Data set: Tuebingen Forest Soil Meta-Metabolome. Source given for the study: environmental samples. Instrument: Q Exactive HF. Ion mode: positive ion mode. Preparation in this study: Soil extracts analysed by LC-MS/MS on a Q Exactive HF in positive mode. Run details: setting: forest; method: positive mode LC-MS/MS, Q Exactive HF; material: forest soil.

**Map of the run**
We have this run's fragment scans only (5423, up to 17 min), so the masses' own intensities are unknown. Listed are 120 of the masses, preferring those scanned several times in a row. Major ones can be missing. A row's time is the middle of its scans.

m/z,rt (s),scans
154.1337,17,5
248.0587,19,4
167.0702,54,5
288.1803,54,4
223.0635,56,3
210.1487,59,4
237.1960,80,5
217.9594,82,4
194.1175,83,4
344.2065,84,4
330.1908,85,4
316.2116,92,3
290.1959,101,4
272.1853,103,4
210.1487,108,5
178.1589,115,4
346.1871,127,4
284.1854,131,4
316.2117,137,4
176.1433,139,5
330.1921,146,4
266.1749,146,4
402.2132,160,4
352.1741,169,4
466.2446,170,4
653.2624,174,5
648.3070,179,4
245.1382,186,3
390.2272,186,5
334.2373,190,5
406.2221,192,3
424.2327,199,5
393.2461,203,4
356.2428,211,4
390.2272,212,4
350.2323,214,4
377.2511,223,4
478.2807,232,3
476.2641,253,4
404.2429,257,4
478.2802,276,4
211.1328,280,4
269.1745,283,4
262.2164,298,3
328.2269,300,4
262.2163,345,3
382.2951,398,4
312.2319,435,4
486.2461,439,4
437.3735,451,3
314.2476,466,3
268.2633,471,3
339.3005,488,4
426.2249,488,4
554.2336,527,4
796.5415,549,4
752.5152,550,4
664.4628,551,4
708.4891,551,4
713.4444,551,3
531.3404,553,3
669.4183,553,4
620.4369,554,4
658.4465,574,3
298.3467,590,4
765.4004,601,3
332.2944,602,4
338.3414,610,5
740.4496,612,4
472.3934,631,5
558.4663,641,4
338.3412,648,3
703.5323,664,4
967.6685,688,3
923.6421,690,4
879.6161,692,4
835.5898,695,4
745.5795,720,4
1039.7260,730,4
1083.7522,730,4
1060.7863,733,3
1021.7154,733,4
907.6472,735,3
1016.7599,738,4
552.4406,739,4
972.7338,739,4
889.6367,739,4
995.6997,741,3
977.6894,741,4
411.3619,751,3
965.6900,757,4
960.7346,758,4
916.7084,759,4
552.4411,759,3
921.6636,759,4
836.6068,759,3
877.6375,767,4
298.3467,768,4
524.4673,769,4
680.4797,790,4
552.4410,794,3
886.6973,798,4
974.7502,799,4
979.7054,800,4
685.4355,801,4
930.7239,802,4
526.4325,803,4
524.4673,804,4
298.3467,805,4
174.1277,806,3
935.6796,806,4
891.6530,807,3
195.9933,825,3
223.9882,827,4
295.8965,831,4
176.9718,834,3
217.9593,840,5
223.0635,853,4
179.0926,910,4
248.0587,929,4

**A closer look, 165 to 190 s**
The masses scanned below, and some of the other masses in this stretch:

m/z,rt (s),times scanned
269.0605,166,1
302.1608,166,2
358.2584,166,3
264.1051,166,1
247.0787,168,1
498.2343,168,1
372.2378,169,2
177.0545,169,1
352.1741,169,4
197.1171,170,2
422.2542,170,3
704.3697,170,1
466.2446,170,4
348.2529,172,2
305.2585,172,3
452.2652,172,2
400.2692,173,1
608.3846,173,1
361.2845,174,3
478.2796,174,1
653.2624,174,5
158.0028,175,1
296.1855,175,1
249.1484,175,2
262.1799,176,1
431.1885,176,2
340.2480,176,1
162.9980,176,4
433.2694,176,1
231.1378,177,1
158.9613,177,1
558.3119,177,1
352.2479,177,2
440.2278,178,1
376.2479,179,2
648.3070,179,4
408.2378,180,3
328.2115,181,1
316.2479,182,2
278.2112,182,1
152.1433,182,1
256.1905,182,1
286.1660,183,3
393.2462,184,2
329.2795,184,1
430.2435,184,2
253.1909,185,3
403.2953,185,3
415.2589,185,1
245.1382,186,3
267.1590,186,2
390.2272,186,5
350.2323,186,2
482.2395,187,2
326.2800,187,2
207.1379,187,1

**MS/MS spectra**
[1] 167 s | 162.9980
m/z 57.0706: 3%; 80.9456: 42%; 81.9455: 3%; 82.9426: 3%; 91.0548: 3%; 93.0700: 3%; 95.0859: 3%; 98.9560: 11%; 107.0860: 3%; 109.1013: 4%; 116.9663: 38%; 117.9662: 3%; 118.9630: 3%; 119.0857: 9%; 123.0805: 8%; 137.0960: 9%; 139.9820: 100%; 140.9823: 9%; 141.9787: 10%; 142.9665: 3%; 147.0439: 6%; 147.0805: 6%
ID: Reads as inorganic or metal-containing ion.

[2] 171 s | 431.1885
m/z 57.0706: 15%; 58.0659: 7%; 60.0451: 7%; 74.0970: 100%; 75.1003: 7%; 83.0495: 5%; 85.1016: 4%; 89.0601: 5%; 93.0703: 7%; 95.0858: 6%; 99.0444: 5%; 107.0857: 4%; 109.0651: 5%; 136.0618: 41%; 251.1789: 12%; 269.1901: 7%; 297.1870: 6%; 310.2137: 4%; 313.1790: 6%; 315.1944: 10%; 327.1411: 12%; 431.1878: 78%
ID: Low-mass fragments fit 109.0651 C7H9O+, 99.0444 C5H7O2+, 95.0858 C7H11+, 93.0703 C7H9+, 74.0970 C4H12N+.

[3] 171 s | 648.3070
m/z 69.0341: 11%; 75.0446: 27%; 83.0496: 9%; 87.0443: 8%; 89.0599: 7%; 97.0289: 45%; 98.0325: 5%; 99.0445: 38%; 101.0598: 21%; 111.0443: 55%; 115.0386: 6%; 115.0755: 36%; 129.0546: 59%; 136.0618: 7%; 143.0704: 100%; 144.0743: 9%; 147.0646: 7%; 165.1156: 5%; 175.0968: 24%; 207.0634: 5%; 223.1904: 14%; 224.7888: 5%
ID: Ion C26H50NO17+, likely [M+NH4]+ of C26H46O17; structure open.
Annotated peaks:
  175.0968: C8H15O4+
  147.0646: C6H11O4+
  143.0704: C7H11O3+
  129.0546: C6H9O3+
  115.0755: C6H11O2+
  115.0386: C5H7O3+
  111.0443: C6H7O2+
  101.0598: C5H9O2+
  99.0445: C5H7O2+
  97.0289: C5H5O2+
  89.0599: C4H9O2+
  87.0443: C4H7O2+
  83.0496: C5H7O+
  75.0446: C3H7O2+
  69.0341: C4H5O+

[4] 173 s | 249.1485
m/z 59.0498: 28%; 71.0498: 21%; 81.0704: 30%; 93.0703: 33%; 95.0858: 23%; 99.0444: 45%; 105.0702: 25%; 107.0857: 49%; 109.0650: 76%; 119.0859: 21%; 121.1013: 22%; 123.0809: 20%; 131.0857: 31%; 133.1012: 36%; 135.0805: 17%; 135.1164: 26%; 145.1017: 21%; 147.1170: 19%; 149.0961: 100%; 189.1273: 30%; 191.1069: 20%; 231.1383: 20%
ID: Ion formula C15H21O3+; adduct and structure open.
Annotated peaks:
  231.1383: C15H19O2+ (H2O lost)
  191.1069: C12H15O2+ (C3H6O lost)
  189.1273: C13H17O+ (C2H4O2 lost)
  149.0961: C10H13O+
  135.0805: C9H11O+
  123.0809: C8H11O+
  119.0859: C9H11+
  109.0650: C7H9O+
  107.0857: C8H11+
  105.0702: C8H9+
  99.0444: C5H7O2+
  95.0858: C7H11+
  93.0703: C7H9+
  81.0704: C6H9+
  71.0498: C4H7O+
  59.0498: C3H7O+

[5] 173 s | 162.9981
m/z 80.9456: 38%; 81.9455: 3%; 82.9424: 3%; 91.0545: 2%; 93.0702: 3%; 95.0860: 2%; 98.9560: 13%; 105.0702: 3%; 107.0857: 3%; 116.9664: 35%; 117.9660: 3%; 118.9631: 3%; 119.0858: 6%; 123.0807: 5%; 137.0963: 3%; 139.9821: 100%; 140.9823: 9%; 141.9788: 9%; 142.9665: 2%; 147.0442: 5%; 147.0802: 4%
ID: Reads as inorganic or metal-containing ion.

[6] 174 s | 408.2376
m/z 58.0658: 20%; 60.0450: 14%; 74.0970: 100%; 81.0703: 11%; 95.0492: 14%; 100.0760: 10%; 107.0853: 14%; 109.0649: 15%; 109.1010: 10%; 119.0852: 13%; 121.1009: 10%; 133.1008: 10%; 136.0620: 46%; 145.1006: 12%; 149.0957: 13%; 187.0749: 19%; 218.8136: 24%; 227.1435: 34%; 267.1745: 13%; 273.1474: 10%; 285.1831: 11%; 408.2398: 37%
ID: Ion formula probably C22H34NO6+.
Annotated peaks:
  408.2398: C22H34NO6+ precursor
  267.1745: C19H23O+
  227.1435: C16H19O+
  187.0749: C12H11O2+
  149.0957: C10H13O+
  119.0852: C9H11+
  109.1010: C8H13+
  109.0649: C7H9O+
  107.0853: C8H11+
  100.0760: C5H10NO+
  95.0492: C6H7O+
  81.0703: C6H9+
  74.0970: C4H12N+
  60.0450: C2H6NO+
  58.0658: C3H8N+

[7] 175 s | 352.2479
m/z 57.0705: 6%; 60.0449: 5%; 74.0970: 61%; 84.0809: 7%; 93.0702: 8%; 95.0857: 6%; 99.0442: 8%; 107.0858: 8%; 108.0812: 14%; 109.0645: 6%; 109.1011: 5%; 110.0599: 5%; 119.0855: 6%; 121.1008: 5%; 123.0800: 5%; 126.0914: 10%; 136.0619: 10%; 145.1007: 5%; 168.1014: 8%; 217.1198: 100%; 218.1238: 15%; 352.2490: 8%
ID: Ion formula probably C20H34NO4+. Some main peaks are unassigned, so the spectrum may be mixed.

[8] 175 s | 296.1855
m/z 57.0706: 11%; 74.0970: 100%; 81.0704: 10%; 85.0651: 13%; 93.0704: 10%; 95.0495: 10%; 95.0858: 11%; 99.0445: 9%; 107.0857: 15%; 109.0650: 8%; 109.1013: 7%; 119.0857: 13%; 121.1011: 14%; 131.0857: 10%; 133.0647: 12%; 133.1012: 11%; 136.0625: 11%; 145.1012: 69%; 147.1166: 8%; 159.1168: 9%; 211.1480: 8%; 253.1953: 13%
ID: Ion formula C16H26NO4+; adduct and structure open.
Annotated peaks:
  133.0647: C9H9O+
  119.0857: C9H11+
  109.1013: C8H13+
  109.0650: C7H9O+
  107.0857: C8H11+
  99.0445: C5H7O2+
  95.0858: C7H11+
  95.0495: C6H7O+
  93.0704: C7H9+
  85.0651: C5H9O+
  81.0704: C6H9+
  74.0970: C4H12N+
  57.0706: C4H9+

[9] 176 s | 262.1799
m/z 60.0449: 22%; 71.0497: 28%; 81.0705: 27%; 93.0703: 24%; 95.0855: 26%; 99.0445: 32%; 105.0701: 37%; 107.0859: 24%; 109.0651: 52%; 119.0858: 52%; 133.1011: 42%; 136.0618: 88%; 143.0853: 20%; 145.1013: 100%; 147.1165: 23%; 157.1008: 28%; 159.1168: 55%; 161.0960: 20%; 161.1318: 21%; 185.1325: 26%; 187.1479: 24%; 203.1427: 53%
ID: Ion formula C16H24NO2+; adduct and structure open.
Annotated peaks:
  203.1427: C14H19O+ (C2H5NO lost)
  187.1479: C14H19+ (C2H5NO2 lost)
  185.1325: C14H17+ (C2H7NO2 lost)
  161.1318: C12H17+
  161.0960: C11H13O+
  143.0853: C11H11+
  119.0858: C9H11+
  109.0651: C7H9O+
  107.0859: C8H11+
  105.0701: C8H9+
  99.0445: C5H7O2+
  95.0855: C7H11+
  93.0703: C7H9+
  81.0705: C6H9+
  71.0497: C4H7O+
  60.0449: C2H6NO+

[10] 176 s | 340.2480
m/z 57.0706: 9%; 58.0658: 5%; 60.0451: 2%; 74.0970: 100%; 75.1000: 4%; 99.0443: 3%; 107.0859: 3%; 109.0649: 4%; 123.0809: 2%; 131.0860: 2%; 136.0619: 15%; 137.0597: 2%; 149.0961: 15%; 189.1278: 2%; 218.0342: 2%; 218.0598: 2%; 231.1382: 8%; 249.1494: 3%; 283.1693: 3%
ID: Ion formula C19H34NO4+; adduct and structure open.
Annotated peaks:
  149.0961: C10H13O+
  109.0649: C7H9O+
  57.0706: C4H9+

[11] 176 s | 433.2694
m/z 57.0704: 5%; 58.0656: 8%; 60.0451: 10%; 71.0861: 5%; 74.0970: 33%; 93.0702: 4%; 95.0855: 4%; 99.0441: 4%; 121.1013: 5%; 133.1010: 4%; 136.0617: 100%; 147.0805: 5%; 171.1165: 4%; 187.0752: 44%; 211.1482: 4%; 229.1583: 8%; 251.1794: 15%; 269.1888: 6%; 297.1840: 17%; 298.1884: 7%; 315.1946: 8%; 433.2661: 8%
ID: Ion formula probably C24H37N2O5+. This ion alone may not settle the call.

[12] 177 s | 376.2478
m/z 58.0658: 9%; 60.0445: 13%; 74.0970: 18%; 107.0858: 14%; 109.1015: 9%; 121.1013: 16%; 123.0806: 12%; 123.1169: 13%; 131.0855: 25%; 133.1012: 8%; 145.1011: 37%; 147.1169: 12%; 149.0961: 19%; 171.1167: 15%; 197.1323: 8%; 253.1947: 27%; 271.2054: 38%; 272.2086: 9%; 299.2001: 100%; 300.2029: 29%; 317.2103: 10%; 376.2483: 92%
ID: Ion formula C22H34NO4+; adduct and structure open.
Annotated peaks:
  376.2483: C22H34NO4+ precursor
  299.2001: C20H27O2+ (C2H7NO2 lost)
  271.2054: C19H27O+
  253.1947: C19H25+
  197.1323: C15H17+
  149.0961: C10H13O+
  123.0806: C8H11O+
  109.1015: C8H13+
  107.0858: C8H11+

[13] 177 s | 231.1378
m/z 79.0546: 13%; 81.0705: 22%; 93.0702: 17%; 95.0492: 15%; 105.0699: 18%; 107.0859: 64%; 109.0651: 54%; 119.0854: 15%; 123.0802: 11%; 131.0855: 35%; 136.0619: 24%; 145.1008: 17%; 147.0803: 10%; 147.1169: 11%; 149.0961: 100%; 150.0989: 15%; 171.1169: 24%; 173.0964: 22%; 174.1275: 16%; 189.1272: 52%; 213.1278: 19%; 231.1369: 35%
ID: Ion formula C15H19O2+; adduct and structure open.
Annotated peaks:
  231.1369: C15H19O2+ precursor
  213.1278: C15H17O+ (H2O lost)
  189.1272: C13H17O+ (C2H2O lost)
  173.0964: C12H13O+ (C3H6O lost)
  149.0961: C10H13O+ (C5H6O lost)
  147.0803: C10H11O+ (C5H8O lost)
  123.0802: C8H11O+
  119.0854: C9H11+
  109.0651: C7H9O+
  107.0859: C8H11+
  105.0699: C8H9+
  95.0492: C6H7O+
  93.0702: C7H9+
  81.0705: C6H9+
  79.0546: C6H7+

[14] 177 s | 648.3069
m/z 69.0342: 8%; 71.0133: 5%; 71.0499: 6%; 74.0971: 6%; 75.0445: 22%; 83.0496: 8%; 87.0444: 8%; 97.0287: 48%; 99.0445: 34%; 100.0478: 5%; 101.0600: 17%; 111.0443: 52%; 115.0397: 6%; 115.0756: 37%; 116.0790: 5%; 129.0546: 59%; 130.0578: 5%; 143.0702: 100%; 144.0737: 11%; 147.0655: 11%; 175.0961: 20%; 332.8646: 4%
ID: Ion C26H50NO17+, likely [M+NH4]+ of C26H46O17; structure open. Likely class: Organooxygen compounds.
Annotated peaks:
  175.0961: C8H15O4+
  147.0655: C6H11O4+
  143.0702: C7H11O3+
  129.0546: C6H9O3+
  115.0756: C6H11O2+
  115.0397: C5H7O3+
  111.0443: C6H7O2+
  101.0600: C5H9O2+
  99.0445: C5H7O2+
  97.0287: C5H5O2+
  87.0444: C4H7O2+
  83.0496: C5H7O+
  75.0445: C3H7O2+
  71.0499: C4H7O+
  71.0133: C3H3O2+
  69.0342: C4H5O+

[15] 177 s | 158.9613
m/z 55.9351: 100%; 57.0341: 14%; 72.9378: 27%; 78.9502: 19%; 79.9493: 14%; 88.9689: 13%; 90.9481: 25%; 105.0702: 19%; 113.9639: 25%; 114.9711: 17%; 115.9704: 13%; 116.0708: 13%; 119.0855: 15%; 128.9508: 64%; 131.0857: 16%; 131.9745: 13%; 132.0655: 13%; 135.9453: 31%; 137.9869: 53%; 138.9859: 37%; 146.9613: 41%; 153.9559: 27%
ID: Reads as salt cluster ion.

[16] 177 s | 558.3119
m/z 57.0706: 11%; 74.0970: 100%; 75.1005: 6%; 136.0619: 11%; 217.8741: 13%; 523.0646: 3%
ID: Low-mass fragments fit 74.0970 C4H12N+.

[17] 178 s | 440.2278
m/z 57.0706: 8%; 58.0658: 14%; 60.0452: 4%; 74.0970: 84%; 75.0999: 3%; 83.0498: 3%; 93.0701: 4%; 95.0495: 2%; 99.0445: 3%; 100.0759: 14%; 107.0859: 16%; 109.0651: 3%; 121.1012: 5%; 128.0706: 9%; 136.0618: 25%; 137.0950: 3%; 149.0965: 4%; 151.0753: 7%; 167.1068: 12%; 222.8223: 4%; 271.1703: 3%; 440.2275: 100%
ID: Low-mass fragments fit 167.1068 C10H15O2+, 149.0965 C10H13O+, 128.0706 C6H10NO2+, 107.0859 C8H11+, 100.0759 C5H10NO+, 74.0970 C4H12N+.

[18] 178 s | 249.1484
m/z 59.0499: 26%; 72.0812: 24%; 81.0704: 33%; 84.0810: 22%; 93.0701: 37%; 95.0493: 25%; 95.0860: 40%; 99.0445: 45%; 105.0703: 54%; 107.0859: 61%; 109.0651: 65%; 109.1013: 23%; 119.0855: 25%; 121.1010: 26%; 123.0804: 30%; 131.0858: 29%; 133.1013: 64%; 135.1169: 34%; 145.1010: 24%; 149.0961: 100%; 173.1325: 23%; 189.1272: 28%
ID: Level 4: C15H21O3+.
Annotated peaks:
  189.1272: C13H17O+ (C2H4O2 lost)
  149.0961: C10H13O+
  123.0804: C8H11O+
  119.0855: C9H11+
  109.1013: C8H13+
  109.0651: C7H9O+
  107.0859: C8H11+
  105.0703: C8H9+
  99.0445: C5H7O2+
  95.0860: C7H11+
  95.0493: C6H7O+
  93.0701: C7H9+
  81.0704: C6H9+
  59.0499: C3H7O+

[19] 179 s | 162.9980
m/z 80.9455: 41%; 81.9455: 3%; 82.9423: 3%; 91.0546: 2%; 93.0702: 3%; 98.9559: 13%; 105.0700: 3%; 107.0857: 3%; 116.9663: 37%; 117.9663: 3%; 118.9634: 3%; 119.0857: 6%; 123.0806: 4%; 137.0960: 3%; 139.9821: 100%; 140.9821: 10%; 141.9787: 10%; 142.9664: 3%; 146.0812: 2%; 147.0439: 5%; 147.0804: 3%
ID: Reads as inorganic or metal-containing ion.

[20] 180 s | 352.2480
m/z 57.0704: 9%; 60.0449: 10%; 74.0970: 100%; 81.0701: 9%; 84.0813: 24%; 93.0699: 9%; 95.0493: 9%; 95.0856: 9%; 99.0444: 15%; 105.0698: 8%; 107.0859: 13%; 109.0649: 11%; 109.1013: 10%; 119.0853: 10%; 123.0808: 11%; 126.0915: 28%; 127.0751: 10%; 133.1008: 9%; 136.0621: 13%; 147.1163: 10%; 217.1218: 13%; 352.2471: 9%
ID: Ion formula C20H34NO4+; adduct and structure open.
Annotated peaks:
  352.2471: C20H34NO4+ precursor
  127.0751: C7H11O2+
  123.0808: C8H11O+
  119.0853: C9H11+
  109.1013: C8H13+
  109.0649: C7H9O+
  107.0859: C8H11+
  105.0698: C8H9+
  99.0444: C5H7O2+
  95.0856: C7H11+
  95.0493: C6H7O+
  93.0699: C7H9+
  81.0701: C6H9+
  57.0704: C4H9+

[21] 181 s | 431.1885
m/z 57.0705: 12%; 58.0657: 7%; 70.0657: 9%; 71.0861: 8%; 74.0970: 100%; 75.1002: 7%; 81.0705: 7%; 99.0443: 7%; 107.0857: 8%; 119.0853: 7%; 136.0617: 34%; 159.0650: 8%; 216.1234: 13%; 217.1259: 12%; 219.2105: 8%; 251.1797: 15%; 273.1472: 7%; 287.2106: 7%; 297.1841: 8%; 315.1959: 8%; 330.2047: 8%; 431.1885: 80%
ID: Low-mass fragments fit 119.0853 C9H11+, 107.0857 C8H11+, 99.0443 C5H7O2+, 81.0705 C6H9+.

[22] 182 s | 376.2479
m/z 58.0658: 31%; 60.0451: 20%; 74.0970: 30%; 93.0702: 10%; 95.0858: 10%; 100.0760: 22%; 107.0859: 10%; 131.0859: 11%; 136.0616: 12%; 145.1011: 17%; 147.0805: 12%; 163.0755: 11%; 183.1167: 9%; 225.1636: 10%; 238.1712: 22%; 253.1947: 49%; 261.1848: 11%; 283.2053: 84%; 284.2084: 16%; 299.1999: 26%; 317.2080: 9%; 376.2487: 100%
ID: Ion formula C22H34NO4+; adduct and structure open.
Annotated peaks:
  376.2487: C22H34NO4+ precursor
  283.2053: C20H27O+ (C2H7NO3 lost)
  261.1848: C17H25O2+
  253.1947: C19H25+
  238.1712: C18H22+•
  225.1636: C17H21+
  183.1167: C14H15+
  163.0755: C10H11O2+
  147.0805: C10H11O+
  107.0859: C8H11+
  100.0760: C5H10NO+
  95.0858: C7H11+
  93.0702: C7H9+
  74.0970: C4H12N+
  60.0451: C2H6NO+
  58.0658: C3H8N+

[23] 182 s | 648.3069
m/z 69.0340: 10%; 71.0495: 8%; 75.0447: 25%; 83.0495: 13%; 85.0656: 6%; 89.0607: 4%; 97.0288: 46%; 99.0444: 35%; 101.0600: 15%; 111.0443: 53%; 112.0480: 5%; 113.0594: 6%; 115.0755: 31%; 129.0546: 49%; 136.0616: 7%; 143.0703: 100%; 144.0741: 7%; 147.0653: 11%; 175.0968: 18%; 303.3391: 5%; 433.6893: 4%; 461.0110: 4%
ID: Ion C26H50NO17+, likely [M+NH4]+ of C26H46O17; structure open. Likely class: Organooxygen compounds.
Annotated peaks:
  175.0968: C8H15O4+
  147.0653: C6H11O4+
  143.0703: C7H11O3+
  129.0546: C6H9O3+
  115.0755: C6H11O2+
  113.0594: C6H9O2+
  111.0443: C6H7O2+
  101.0600: C5H9O2+
  99.0444: C5H7O2+
  97.0288: C5H5O2+
  89.0607: C4H9O2+
  85.0656: C5H9O+
  83.0495: C5H7O+
  75.0447: C3H7O2+
  71.0495: C4H7O+
  69.0340: C4H5O+

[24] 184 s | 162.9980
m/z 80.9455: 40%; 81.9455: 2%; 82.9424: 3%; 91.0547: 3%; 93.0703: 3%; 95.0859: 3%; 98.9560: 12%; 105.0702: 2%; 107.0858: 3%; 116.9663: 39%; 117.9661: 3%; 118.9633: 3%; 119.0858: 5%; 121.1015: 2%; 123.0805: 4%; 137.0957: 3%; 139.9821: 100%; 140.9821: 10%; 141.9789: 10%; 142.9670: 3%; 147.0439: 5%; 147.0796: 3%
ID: Reads as inorganic or metal-containing ion.

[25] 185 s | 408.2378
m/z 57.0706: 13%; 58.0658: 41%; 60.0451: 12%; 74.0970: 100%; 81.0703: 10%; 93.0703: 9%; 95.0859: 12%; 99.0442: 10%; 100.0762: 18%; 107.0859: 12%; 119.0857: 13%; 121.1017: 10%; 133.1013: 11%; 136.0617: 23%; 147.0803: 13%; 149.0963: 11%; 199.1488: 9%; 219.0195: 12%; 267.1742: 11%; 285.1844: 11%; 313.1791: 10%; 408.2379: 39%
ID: Ion formula probably C22H34NO6+.
Annotated peaks:
  408.2379: C22H34NO6+ precursor
  285.1844: C19H25O2+
  267.1742: C19H23O+
  199.1488: C15H19+
  149.0963: C10H13O+
  147.0803: C10H11O+
  119.0857: C9H11+
  107.0859: C8H11+
  100.0762: C5H10NO+
  99.0442: C5H7O2+
  95.0859: C7H11+
  93.0703: C7H9+
  81.0703: C6H9+
  74.0970: C4H12N+
  60.0451: C2H6NO+
  58.0658: C3H8N+
  57.0706: C4H9+

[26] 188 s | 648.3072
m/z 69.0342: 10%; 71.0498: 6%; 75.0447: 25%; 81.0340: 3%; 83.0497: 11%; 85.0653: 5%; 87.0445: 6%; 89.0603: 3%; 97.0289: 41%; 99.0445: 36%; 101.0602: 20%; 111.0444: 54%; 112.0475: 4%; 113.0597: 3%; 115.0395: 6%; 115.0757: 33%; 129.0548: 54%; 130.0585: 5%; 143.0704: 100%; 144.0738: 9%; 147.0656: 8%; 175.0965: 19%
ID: Ion C26H50NO17+, likely [M+NH4]+ of C26H46O17; structure open. Likely class: Organooxygen compounds.
Annotated peaks:
  175.0965: C8H15O4+
  147.0656: C6H11O4+
  143.0704: C7H11O3+
  129.0548: C6H9O3+
  115.0757: C6H11O2+
  115.0395: C5H7O3+
  111.0444: C6H7O2+
  101.0602: C5H9O2+
  99.0445: C5H7O2+
  97.0289: C5H5O2+
  87.0445: C4H7O2+
  85.0653: C5H9O+
  83.0497: C5H7O+
  75.0447: C3H7O2+
  71.0498: C4H7O+
  69.0342: C4H5O+

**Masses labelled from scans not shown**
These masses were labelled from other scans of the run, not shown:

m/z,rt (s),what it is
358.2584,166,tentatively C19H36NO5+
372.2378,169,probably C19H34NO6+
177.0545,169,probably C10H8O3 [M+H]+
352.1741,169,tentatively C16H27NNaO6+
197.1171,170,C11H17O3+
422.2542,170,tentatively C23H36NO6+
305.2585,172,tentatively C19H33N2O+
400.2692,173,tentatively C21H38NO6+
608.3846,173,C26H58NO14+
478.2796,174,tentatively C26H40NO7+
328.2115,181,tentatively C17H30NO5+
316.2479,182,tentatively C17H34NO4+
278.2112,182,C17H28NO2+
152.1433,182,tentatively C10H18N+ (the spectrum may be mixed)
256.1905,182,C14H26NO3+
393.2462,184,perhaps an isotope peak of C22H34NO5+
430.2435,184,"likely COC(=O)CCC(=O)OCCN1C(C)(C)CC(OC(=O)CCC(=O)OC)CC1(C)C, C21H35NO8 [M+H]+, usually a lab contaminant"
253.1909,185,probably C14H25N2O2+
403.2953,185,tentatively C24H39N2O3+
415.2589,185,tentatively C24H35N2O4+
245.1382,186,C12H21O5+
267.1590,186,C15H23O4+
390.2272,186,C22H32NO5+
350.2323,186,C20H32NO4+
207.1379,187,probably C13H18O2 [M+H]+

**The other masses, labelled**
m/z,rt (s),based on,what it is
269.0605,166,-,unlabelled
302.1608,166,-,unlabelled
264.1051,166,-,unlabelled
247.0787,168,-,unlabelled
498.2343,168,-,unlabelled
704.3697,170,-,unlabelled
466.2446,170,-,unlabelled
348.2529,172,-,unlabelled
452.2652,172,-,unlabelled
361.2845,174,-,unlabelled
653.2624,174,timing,probably [M+Na]+ of the molecule that gives 648.3070 (C26H46O17)
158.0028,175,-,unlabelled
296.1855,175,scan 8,C16H26NO4+
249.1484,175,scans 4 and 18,C15H21O3+
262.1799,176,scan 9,C16H24NO2+
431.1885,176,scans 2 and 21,unlabelled
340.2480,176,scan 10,C19H34NO4+
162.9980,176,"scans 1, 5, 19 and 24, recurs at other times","probably an inorganic or metal-containing ion (perhaps background, or a peak's tail)"
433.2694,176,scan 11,tentatively C24H37N2O5+
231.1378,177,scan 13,C15H19O2+
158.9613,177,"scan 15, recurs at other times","probably a salt cluster ion (perhaps background, or a peak's tail)"
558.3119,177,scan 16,unlabelled
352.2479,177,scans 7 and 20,tentatively C20H34NO4+ (the spectrum may be mixed)
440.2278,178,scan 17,unlabelled
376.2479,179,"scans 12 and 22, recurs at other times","C22H34NO4+ (perhaps background, or a peak's tail)"
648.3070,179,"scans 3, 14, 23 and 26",probably C26H46O17 [M+NH4]+
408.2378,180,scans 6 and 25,tentatively C22H34NO6+
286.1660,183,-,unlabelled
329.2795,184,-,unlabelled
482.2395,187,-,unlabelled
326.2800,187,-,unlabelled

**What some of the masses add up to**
- At 179 s, 2 masses probably come from one molecule, C26H46O17: 648.3070 [M+NH4]+ and 653.2624 [M+Na]+.